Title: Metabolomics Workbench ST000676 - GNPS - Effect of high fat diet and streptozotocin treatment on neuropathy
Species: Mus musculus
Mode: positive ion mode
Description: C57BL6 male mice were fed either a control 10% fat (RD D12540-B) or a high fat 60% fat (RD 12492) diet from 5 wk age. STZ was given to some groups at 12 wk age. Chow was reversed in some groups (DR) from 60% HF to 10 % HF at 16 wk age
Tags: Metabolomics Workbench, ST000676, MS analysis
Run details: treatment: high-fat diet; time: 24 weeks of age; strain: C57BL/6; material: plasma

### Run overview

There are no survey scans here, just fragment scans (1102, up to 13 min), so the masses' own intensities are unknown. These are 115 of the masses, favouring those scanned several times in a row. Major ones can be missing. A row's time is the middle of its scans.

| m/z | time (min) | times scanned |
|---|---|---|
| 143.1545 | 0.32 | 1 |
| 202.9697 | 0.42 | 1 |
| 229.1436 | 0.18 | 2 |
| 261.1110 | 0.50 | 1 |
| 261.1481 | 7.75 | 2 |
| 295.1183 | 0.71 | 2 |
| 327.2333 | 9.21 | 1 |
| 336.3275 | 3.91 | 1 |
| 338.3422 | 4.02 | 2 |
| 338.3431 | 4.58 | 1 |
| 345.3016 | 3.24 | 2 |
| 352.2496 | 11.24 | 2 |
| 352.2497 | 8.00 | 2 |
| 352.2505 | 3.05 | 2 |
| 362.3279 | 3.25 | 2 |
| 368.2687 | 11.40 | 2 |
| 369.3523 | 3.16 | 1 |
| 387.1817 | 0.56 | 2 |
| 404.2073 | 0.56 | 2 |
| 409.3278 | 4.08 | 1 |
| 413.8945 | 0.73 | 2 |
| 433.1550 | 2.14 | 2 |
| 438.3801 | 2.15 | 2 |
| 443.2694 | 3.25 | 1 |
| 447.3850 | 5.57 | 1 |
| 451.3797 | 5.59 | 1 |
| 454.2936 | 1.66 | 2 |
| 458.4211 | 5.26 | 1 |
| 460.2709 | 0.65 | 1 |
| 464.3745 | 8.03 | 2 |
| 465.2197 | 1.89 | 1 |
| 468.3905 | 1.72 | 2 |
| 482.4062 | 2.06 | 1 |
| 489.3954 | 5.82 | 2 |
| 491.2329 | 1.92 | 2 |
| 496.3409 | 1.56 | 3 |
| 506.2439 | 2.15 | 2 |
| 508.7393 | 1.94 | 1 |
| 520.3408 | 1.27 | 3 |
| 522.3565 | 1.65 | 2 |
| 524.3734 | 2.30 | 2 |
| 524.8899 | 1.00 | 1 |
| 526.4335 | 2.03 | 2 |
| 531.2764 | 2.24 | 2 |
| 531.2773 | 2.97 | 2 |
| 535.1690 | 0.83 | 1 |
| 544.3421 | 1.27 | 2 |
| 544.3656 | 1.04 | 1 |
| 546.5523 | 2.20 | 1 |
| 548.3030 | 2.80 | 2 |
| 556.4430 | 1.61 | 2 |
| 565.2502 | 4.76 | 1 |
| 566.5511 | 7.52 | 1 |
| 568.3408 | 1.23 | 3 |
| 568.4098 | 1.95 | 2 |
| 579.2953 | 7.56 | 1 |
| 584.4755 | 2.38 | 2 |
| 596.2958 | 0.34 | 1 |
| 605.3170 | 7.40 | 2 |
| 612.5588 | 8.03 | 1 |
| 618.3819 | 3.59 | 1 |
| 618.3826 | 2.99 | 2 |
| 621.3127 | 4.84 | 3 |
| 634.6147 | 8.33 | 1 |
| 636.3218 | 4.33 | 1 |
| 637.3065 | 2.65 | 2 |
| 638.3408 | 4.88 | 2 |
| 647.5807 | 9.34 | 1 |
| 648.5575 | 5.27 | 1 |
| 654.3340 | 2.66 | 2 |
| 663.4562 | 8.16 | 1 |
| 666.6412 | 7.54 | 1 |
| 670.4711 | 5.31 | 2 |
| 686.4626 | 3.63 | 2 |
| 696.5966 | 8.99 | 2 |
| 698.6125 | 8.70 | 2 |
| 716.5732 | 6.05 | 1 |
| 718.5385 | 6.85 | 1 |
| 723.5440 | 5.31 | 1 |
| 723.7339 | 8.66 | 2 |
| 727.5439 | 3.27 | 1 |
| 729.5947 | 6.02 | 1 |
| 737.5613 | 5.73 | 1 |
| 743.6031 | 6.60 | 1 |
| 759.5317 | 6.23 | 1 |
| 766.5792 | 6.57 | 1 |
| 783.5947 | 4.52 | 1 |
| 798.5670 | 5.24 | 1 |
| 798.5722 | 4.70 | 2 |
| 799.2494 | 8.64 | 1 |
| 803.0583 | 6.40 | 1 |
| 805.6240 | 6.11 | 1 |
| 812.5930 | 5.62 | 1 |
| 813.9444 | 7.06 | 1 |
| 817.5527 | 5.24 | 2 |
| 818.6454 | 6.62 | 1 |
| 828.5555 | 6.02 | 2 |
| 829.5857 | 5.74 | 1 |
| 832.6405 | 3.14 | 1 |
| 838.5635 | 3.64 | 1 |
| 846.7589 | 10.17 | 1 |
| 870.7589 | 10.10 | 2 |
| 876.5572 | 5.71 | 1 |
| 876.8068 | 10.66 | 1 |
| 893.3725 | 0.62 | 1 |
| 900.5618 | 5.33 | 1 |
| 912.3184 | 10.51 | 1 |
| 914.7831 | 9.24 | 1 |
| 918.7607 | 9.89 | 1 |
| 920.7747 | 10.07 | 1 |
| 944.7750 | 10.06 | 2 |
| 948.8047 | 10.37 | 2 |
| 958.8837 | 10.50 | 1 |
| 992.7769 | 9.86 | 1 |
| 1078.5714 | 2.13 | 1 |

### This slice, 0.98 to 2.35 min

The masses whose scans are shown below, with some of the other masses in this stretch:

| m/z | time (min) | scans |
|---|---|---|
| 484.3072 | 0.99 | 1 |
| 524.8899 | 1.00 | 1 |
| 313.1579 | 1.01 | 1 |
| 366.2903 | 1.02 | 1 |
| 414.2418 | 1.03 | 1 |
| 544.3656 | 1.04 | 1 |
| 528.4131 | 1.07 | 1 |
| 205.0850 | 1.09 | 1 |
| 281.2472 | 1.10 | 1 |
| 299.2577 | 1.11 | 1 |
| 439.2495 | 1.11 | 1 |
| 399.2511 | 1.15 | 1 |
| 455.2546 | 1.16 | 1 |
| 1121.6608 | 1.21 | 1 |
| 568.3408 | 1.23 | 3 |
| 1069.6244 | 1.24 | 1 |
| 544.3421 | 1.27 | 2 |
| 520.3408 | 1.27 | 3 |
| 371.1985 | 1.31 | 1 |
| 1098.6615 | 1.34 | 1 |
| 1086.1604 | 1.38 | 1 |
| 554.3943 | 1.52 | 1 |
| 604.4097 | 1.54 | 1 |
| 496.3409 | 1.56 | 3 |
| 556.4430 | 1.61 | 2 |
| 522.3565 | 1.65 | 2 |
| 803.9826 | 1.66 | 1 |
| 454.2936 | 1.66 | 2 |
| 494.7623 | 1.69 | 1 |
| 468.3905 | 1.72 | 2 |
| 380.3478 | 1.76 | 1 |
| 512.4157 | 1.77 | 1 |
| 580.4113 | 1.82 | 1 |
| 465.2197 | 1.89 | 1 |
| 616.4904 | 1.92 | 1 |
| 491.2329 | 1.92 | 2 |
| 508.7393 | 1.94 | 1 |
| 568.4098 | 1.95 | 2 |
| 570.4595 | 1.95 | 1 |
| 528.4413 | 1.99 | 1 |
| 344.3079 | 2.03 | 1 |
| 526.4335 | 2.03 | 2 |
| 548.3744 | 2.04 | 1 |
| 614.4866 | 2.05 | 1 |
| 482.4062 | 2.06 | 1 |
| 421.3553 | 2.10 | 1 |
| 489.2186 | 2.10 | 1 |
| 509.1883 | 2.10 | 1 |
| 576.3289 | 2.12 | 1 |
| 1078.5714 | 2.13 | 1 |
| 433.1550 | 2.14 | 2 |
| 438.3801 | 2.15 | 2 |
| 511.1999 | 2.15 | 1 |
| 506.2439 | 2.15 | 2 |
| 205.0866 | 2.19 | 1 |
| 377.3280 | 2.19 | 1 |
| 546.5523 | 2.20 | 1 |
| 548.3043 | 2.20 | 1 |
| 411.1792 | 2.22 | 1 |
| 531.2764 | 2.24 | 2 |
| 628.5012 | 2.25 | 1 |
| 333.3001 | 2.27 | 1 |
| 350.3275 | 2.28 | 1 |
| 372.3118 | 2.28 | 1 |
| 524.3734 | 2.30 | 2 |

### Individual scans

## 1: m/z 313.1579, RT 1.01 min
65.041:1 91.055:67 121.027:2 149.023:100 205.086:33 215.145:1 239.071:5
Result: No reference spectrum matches. Tentative formulas, best first: C18H21N2O3+, score 0.24; C15H25N2O3S+, score 0.09. By mass alone: 91.055 C7H7+. Often a marker: 91.055 (benzyl or tropylium); isomers are possible.

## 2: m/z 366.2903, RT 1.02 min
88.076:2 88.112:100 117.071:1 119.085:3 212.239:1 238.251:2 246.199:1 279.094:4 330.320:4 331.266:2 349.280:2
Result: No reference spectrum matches. Tentative formulas, best first: C24H36N3+, score 0.20. By mass alone: 88.112 C5H14N+.

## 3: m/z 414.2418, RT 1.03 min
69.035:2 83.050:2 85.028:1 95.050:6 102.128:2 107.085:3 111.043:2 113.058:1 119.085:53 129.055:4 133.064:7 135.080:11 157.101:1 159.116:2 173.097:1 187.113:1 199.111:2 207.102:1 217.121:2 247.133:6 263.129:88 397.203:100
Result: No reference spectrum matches. Tentative formulas, best first: C21H37NO5P+, score 0.15. By mass alone: 119.085 C9H11+.

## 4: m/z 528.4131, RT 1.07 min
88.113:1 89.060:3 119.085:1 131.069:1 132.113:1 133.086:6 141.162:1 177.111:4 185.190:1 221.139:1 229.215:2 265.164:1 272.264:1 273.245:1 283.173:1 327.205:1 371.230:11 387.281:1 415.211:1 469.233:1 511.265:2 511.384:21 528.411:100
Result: [M+NH4]+ of C26H54O9; a weak lead is CCCCCCCCCCOCCOCCOCCOCCOCCOCCOCCOCCO or something close to it. Confidence 0.56. Likely class: Organooxygen compounds.
Annotated peaks: 89.060 = C4H9O2+; 119.085 = C9H11+; 133.086 = C6H13O3+; 177.111 = C8H17O4+; 221.139 = C10H21O5+; 229.215 = C14H29O2+; 283.173 = C12H27O7+; 371.230 = C16H35O9+ (C10H23N lost); 511.384 = C26H55O9+ (NH3 lost); 528.411 = C26H58NO9+ precursor

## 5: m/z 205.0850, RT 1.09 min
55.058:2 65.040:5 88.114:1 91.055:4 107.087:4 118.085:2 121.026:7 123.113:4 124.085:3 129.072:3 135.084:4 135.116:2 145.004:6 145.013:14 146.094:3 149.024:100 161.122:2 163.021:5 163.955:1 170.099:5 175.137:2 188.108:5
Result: Ion formula C12H13O3+; adduct and structure open. A better scan would help confirm this. Confidence 0.93.
Annotated peaks: 149.024 = C8H5O3+ (C4H8 lost)

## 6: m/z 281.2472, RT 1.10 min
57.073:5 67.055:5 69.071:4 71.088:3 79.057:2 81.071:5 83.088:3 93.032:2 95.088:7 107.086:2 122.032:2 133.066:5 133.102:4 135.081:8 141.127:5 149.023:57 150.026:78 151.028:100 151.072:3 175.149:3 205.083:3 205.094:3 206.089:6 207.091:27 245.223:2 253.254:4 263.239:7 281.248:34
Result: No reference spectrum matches. Formula: undetermined. By mass alone: 81.071 C6H9+, 67.055 C5H7+.

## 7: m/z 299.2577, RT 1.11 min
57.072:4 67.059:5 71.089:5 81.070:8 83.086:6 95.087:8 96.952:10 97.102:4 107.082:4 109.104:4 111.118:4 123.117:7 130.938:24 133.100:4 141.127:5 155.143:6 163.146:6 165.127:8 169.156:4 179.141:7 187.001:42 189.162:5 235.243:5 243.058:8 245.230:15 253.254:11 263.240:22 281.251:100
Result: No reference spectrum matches. Formula: undetermined. By mass alone: 123.117 C9H15+, 83.086 C6H11+, 81.070 C6H9+.

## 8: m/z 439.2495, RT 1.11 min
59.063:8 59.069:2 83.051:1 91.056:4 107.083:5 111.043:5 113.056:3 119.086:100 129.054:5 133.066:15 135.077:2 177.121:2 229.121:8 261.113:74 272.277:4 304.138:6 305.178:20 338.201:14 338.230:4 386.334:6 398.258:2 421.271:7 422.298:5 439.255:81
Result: Ion formula probably C27H35O5+. Confidence 0.57.
Annotated peaks: 111.043 = C6H7O2+; 119.086 = C9H11+; 129.054 = C6H9O3+; 133.066 = C9H9O+; 229.121 = C15H17O2+; 261.113 = C15H17O4+ (C12H18O lost)

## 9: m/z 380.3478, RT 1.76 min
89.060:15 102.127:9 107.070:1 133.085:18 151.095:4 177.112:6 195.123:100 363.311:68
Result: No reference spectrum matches. Formula: undetermined. By mass alone: 102.127 C6H16N+, 89.060 C4H9O2+. Often a marker: 89.060 (polyethylene glycol unit); isomers are possible.

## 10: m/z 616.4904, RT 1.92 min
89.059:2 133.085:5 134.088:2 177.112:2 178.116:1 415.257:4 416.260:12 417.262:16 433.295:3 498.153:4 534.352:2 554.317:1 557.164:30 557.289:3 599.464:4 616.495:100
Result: Ion formula probably C31H68NO10+. What was isolated is the M+2 isotope of that ion.

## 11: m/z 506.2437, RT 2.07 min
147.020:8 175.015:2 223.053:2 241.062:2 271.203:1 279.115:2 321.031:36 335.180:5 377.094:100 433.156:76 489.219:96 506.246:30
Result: Likely formula C23H38O7P2 ([M+NH4]+, ion C23H42NO7P2+). Confidence 0.81.
Candidates for C23H38O7P2 [M+NH4]+, with the chance of each: CC(C)(C)c1cc(C(C)(C)C)c(OP2OCC3(CO2)COP(=O)(O)OC3)c(C(C)(C)C)c1 (in silico): 18%; none of these: 82%
Annotated peaks: 147.020 = C5H8O3P+; 321.031 = C11H15O7P2+ (C12H27N lost); 377.094 = C15H23O7P2+ (C8H19N lost); 433.156 = C19H31O7P2+ (C4H11N lost); 489.219 = C23H39O7P2+ (NH3 lost); 506.246 = C23H42NO7P2+ precursor

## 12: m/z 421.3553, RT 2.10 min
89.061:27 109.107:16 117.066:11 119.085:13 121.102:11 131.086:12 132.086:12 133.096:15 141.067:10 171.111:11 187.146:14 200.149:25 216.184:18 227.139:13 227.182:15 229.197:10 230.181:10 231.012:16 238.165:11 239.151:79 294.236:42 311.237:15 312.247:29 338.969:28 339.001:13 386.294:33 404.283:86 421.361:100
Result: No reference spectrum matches. Formula: undetermined. By mass alone: 133.096 C5H13N2O2+, 131.086 C10H11+, 121.102 C9H13+, 89.061 C4H9O2+. Often a marker: 89.061 (polyethylene glycol unit); isomers are possible.

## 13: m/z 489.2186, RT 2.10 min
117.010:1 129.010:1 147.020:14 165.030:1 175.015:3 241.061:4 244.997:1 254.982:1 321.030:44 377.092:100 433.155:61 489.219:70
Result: Comes out with scan 11, and the two masses fit one molecule, C23H38O7P2, as [M+NH4]+ there and [M+H]+ here. So this ion is probably C23H39O7P2+.
Annotated peaks: 147.020 = C5H8O3P+; 241.061 = C11H14O4P+; 321.030 = C11H15O7P2+ (C12H24 lost); 377.092 = C15H23O7P2+ (C8H16 lost); 433.155 = C19H31O7P2+ (C4H8 lost); 489.219 = C23H39O7P2+ precursor

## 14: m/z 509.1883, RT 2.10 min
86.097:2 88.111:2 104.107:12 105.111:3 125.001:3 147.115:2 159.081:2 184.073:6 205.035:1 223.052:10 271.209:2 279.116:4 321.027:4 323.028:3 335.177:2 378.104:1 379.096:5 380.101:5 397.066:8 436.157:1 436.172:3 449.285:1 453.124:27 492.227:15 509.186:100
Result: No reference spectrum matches. Formula: undetermined. Precursor loses C4H8 to 453.124. By mass alone: 104.107 C5H14NO+, 88.111 C5H14N+, 86.097 C5H12N+. Often a marker: 104.107 (choline); isomers are possible.

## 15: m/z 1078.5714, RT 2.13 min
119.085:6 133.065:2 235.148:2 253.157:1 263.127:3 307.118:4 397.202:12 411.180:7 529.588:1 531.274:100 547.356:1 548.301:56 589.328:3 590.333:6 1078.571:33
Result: Ion formula probably C66H80NO12+. Another ion of the same compound would help confirm this. Some main peaks are unassigned, so the spectrum may be mixed.

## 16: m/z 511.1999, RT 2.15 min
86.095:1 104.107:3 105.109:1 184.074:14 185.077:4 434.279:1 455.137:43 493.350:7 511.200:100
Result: Appears at about the same time as scan 11, and together they fit one molecule, C23H38O7P2, as [M+NH4]+ there and [M+Na]+ here. Without that clue: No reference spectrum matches. Formula: undetermined. Precursor loses C4H8 to 455.137. By mass alone: 104.107 C5H14NO+.

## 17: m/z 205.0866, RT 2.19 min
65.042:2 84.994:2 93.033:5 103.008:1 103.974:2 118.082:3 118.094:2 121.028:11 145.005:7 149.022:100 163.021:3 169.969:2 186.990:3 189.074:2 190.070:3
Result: [M+H-H2O]+ of C12H14O4; best candidate, uncertain: Monobutyl phthalate, CCCCOC(=O)c1ccccc1C(=O)O. Confidence 0.53. Likely class: Benzene and substituted derivatives. A better scan would help confirm this.
Candidates for C12H14O4 [M+H-H2O]+, with the chance of each: Monobutyl phthalate, CCCCOC(=O)c1ccccc1C(=O)O: 53%; none of these: 47%
Annotated peaks: 93.033 = C6H5O+ (C6H8O2 lost); 121.028 = C7H5O2+ (C5H8O lost); 149.022 = C8H5O3+ (C4H8 lost)

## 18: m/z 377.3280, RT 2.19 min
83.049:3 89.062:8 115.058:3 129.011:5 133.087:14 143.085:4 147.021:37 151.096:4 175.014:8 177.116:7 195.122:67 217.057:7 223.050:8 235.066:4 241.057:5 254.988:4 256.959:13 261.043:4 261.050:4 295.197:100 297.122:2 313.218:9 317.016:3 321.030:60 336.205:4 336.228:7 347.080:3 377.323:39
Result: Ion formula probably C21H45O5+. A better scan would help confirm this.

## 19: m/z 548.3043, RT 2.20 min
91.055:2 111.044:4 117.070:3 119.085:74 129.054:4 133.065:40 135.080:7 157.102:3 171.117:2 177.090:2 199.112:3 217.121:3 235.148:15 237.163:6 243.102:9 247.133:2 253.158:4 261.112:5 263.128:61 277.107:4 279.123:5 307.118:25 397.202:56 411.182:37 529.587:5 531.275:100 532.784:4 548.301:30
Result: Likely formula C33H38O6 ([M+NH4]+, ion C33H42NO6+). Confidence 0.87.
Annotated peaks: 119.085 = C9H11+; 133.065 = C9H9O+; 135.080 = C9H11O+; 235.148 = C18H19+; 237.163 = C18H21+; 243.102 = C15H15O3+; 253.158 = C18H21O+; 261.112 = C15H17O4+; 263.128 = C15H19O4+; 279.123 = C15H19O5+; 307.118 = C16H19O6+; 397.202 = C24H29O5+ (C9H13NO lost); 411.182 = C24H27O6+ (C9H15N lost); 531.275 = C33H39O6+ (NH3 lost); 548.301 = C33H42NO6+ precursor

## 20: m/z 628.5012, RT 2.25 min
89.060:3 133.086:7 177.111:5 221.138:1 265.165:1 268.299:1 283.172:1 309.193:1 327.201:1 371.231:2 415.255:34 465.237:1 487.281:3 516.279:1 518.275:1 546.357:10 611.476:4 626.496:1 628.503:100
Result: Likely formula C32H66O10 ([M+NH4]+, ion C32H70NO10+). Confidence 0.85. Likely class: Organooxygen compounds.
Candidates for C32H66O10 [M+NH4]+, with the chance of each: CCCCCCCCCCCCCCOCCOCCOCCOCCOCCOCCOCCOCCOCCO: 44%; CCCCCCCCCCCCC(C)OCCOCCOCCOCCOCCOCCOCCOCCOCCO (in silico): 3%; none of these: 53%
Annotated peaks: 89.060 = C4H9O2+; 133.086 = C6H13O3+; 177.111 = C8H17O4+; 221.138 = C10H21O5+; 415.255 = C18H39O10+; 611.476 = C32H67O10+ (NH3 lost)

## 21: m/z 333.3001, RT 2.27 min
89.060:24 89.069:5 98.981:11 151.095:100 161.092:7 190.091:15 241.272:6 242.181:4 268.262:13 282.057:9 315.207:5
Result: Ion formula probably C19H41O4+. Confidence 0.59.
Candidates for C19H40O4 [M+H]+, with the chance of each: 2-[2-(2-tridecoxyethoxy)ethoxy]ethanol, CCCCCCCCCCCCCOCCOCCOCCO: 42%; none of these: 58%
Annotated peaks: 151.095 = C6H15O4+ (C13H26 lost)

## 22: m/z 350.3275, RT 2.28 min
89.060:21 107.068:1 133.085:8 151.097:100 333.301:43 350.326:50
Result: [M+NH4]+ of C19H40O4; a weak lead is 2-[2-(2-tridecoxyethoxy)ethoxy]ethanol, CCCCCCCCCCCCCOCCOCCOCCO or something close to it. Confidence 0.51. Likely class: Organooxygen compounds.
Annotated peaks: 151.097 = C6H15O4+ (C13H29N lost); 333.301 = C19H41O4+ (NH3 lost); 350.326 = C19H44NO4+ precursor

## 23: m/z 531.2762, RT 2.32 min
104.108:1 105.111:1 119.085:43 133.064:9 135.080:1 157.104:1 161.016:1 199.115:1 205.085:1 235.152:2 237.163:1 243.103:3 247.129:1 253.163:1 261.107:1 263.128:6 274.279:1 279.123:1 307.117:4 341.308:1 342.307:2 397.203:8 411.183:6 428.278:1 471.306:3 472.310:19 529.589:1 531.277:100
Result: Appears at about the same time as scan 19, and the two masses fit one molecule, C33H38O6, as [M+NH4]+ there and [M+H]+ here. The ion is then C33H39O6+.
Annotated peaks: 119.085 = C9H11+; 133.064 = C9H9O+; 243.103 = C15H15O3+; 263.128 = C15H19O4+; 307.117 = C16H19O6+; 397.203 = C24H29O5+ (C9H10O lost); 411.183 = C24H27O6+ (C9H12 lost); 531.277 = C33H39O6+ precursor

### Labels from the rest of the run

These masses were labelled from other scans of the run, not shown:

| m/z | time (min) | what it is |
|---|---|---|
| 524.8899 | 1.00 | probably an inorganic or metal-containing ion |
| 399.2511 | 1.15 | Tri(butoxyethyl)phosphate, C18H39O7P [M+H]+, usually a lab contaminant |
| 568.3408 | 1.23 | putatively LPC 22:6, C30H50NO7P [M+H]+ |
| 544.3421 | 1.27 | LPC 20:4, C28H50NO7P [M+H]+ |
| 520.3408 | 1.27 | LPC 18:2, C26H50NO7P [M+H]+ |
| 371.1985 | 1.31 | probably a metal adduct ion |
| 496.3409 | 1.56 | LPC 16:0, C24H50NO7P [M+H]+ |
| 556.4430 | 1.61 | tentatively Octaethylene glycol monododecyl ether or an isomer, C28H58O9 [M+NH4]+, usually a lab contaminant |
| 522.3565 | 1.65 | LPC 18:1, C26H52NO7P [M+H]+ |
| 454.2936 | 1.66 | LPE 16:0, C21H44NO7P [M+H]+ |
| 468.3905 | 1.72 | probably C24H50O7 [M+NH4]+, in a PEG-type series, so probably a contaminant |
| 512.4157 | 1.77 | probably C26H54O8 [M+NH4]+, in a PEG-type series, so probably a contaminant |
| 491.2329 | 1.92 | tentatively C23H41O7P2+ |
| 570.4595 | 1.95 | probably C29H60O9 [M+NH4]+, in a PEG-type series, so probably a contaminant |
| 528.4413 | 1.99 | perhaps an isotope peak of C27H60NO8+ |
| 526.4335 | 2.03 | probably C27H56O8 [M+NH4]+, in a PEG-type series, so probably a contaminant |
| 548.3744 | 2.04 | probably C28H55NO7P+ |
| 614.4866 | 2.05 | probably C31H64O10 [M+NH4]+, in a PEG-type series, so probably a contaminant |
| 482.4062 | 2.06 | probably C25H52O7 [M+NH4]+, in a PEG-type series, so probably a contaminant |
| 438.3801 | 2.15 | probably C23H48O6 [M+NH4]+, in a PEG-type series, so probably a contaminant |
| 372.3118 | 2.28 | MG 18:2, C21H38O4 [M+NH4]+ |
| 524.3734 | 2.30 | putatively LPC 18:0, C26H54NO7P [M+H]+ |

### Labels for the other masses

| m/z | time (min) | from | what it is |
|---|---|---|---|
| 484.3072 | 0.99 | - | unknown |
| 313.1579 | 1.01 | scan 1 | unknown |
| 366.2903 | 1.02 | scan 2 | unknown |
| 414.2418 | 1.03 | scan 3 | unknown |
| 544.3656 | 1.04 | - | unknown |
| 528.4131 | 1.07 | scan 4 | tentatively CCCCCCCCCCOCCOCCOCCOCCOCCOCCOCCOCCO or an isomer, C26H54O9 [M+NH4]+, usually a lab contaminant |
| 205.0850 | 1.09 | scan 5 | probably C12H13O3+ |
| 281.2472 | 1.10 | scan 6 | unknown |
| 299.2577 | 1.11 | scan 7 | unknown |
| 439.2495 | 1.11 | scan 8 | tentatively C27H35O5+ |
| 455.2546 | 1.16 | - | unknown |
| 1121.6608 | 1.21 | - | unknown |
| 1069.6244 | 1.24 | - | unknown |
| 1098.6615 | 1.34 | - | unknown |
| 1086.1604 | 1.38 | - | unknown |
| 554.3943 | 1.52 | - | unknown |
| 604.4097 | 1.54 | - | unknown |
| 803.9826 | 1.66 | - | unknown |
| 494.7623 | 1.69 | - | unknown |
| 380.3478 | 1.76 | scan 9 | unknown |
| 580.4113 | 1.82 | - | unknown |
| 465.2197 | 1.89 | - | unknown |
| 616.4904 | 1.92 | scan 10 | perhaps an isotope peak of C31H68NO10+ |
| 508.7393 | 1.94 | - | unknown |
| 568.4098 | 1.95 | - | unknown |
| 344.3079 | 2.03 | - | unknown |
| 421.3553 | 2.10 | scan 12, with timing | probably [M+H]+ of the molecule that gives 438.3801 (C23H48O6), in a PEG-type series, so probably a contaminant |
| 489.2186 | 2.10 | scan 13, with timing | probably [M+H]+ of the molecule that gives 506.2439 (C23H38O7P2) |
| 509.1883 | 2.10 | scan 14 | unknown |
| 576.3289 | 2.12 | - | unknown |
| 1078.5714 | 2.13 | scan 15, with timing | probably [2M+NH4]+ of the molecule that gives 548.3043 (C33H38O6) |
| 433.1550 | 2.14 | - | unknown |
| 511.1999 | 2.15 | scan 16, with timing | probably [M+Na]+ of the molecule that gives 506.2439 (C23H38O7P2) |
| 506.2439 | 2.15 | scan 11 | probably C23H38O7P2 [M+NH4]+ |
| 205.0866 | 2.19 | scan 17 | tentatively Monobutyl phthalate, C12H14O4 [M+H-H2O]+, usually a lab contaminant |
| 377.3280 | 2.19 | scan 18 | tentatively C21H45O5+ |
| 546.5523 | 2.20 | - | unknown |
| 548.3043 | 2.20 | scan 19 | probably C33H38O6 [M+NH4]+ |
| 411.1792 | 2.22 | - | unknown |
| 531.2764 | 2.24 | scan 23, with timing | probably [M+H]+ of the molecule that gives 548.3043 (C33H38O6) |
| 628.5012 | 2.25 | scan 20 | probably C32H66O10 [M+NH4]+, in a PEG-type series, so probably a contaminant |
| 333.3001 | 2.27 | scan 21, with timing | probably [M+H]+ of the molecule that gives 350.3275 (tentatively 2-[2-(2-tridecoxyethoxy)ethoxy]ethanol or an isomer), usually a lab contaminant |
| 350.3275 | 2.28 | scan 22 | tentatively 2-[2-(2-tridecoxyethoxy)ethoxy]ethanol or an isomer, C19H40O4 [M+NH4]+, usually a lab contaminant |

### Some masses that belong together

- At 2.15 min, 2 masses probably come from one molecule, C23H48O6, in a PEG-type series, so probably a contaminant: 438.3801 [M+NH4]+ and 421.3553 [M+H]+.
- At 2.15 min, 3 masses probably come from one molecule, C23H38O7P2: 506.2439 [M+NH4]+, 489.2186 [M+H]+ and 511.1999 [M+Na]+.
- At 2.20 min, 3 masses probably come from one molecule, C33H38O6: 548.3043 [M+NH4]+, 531.2764 [M+H]+ and 1078.5714 [2M+NH4]+.
- At 2.28 min, 2 masses probably come from one molecule, tentatively 2-[2-(2-tridecoxyethoxy)ethoxy]ethanol or an isomer (C19H40O4), usually a lab contaminant: 350.3275 [M+NH4]+ and 333.3001 [M+H]+.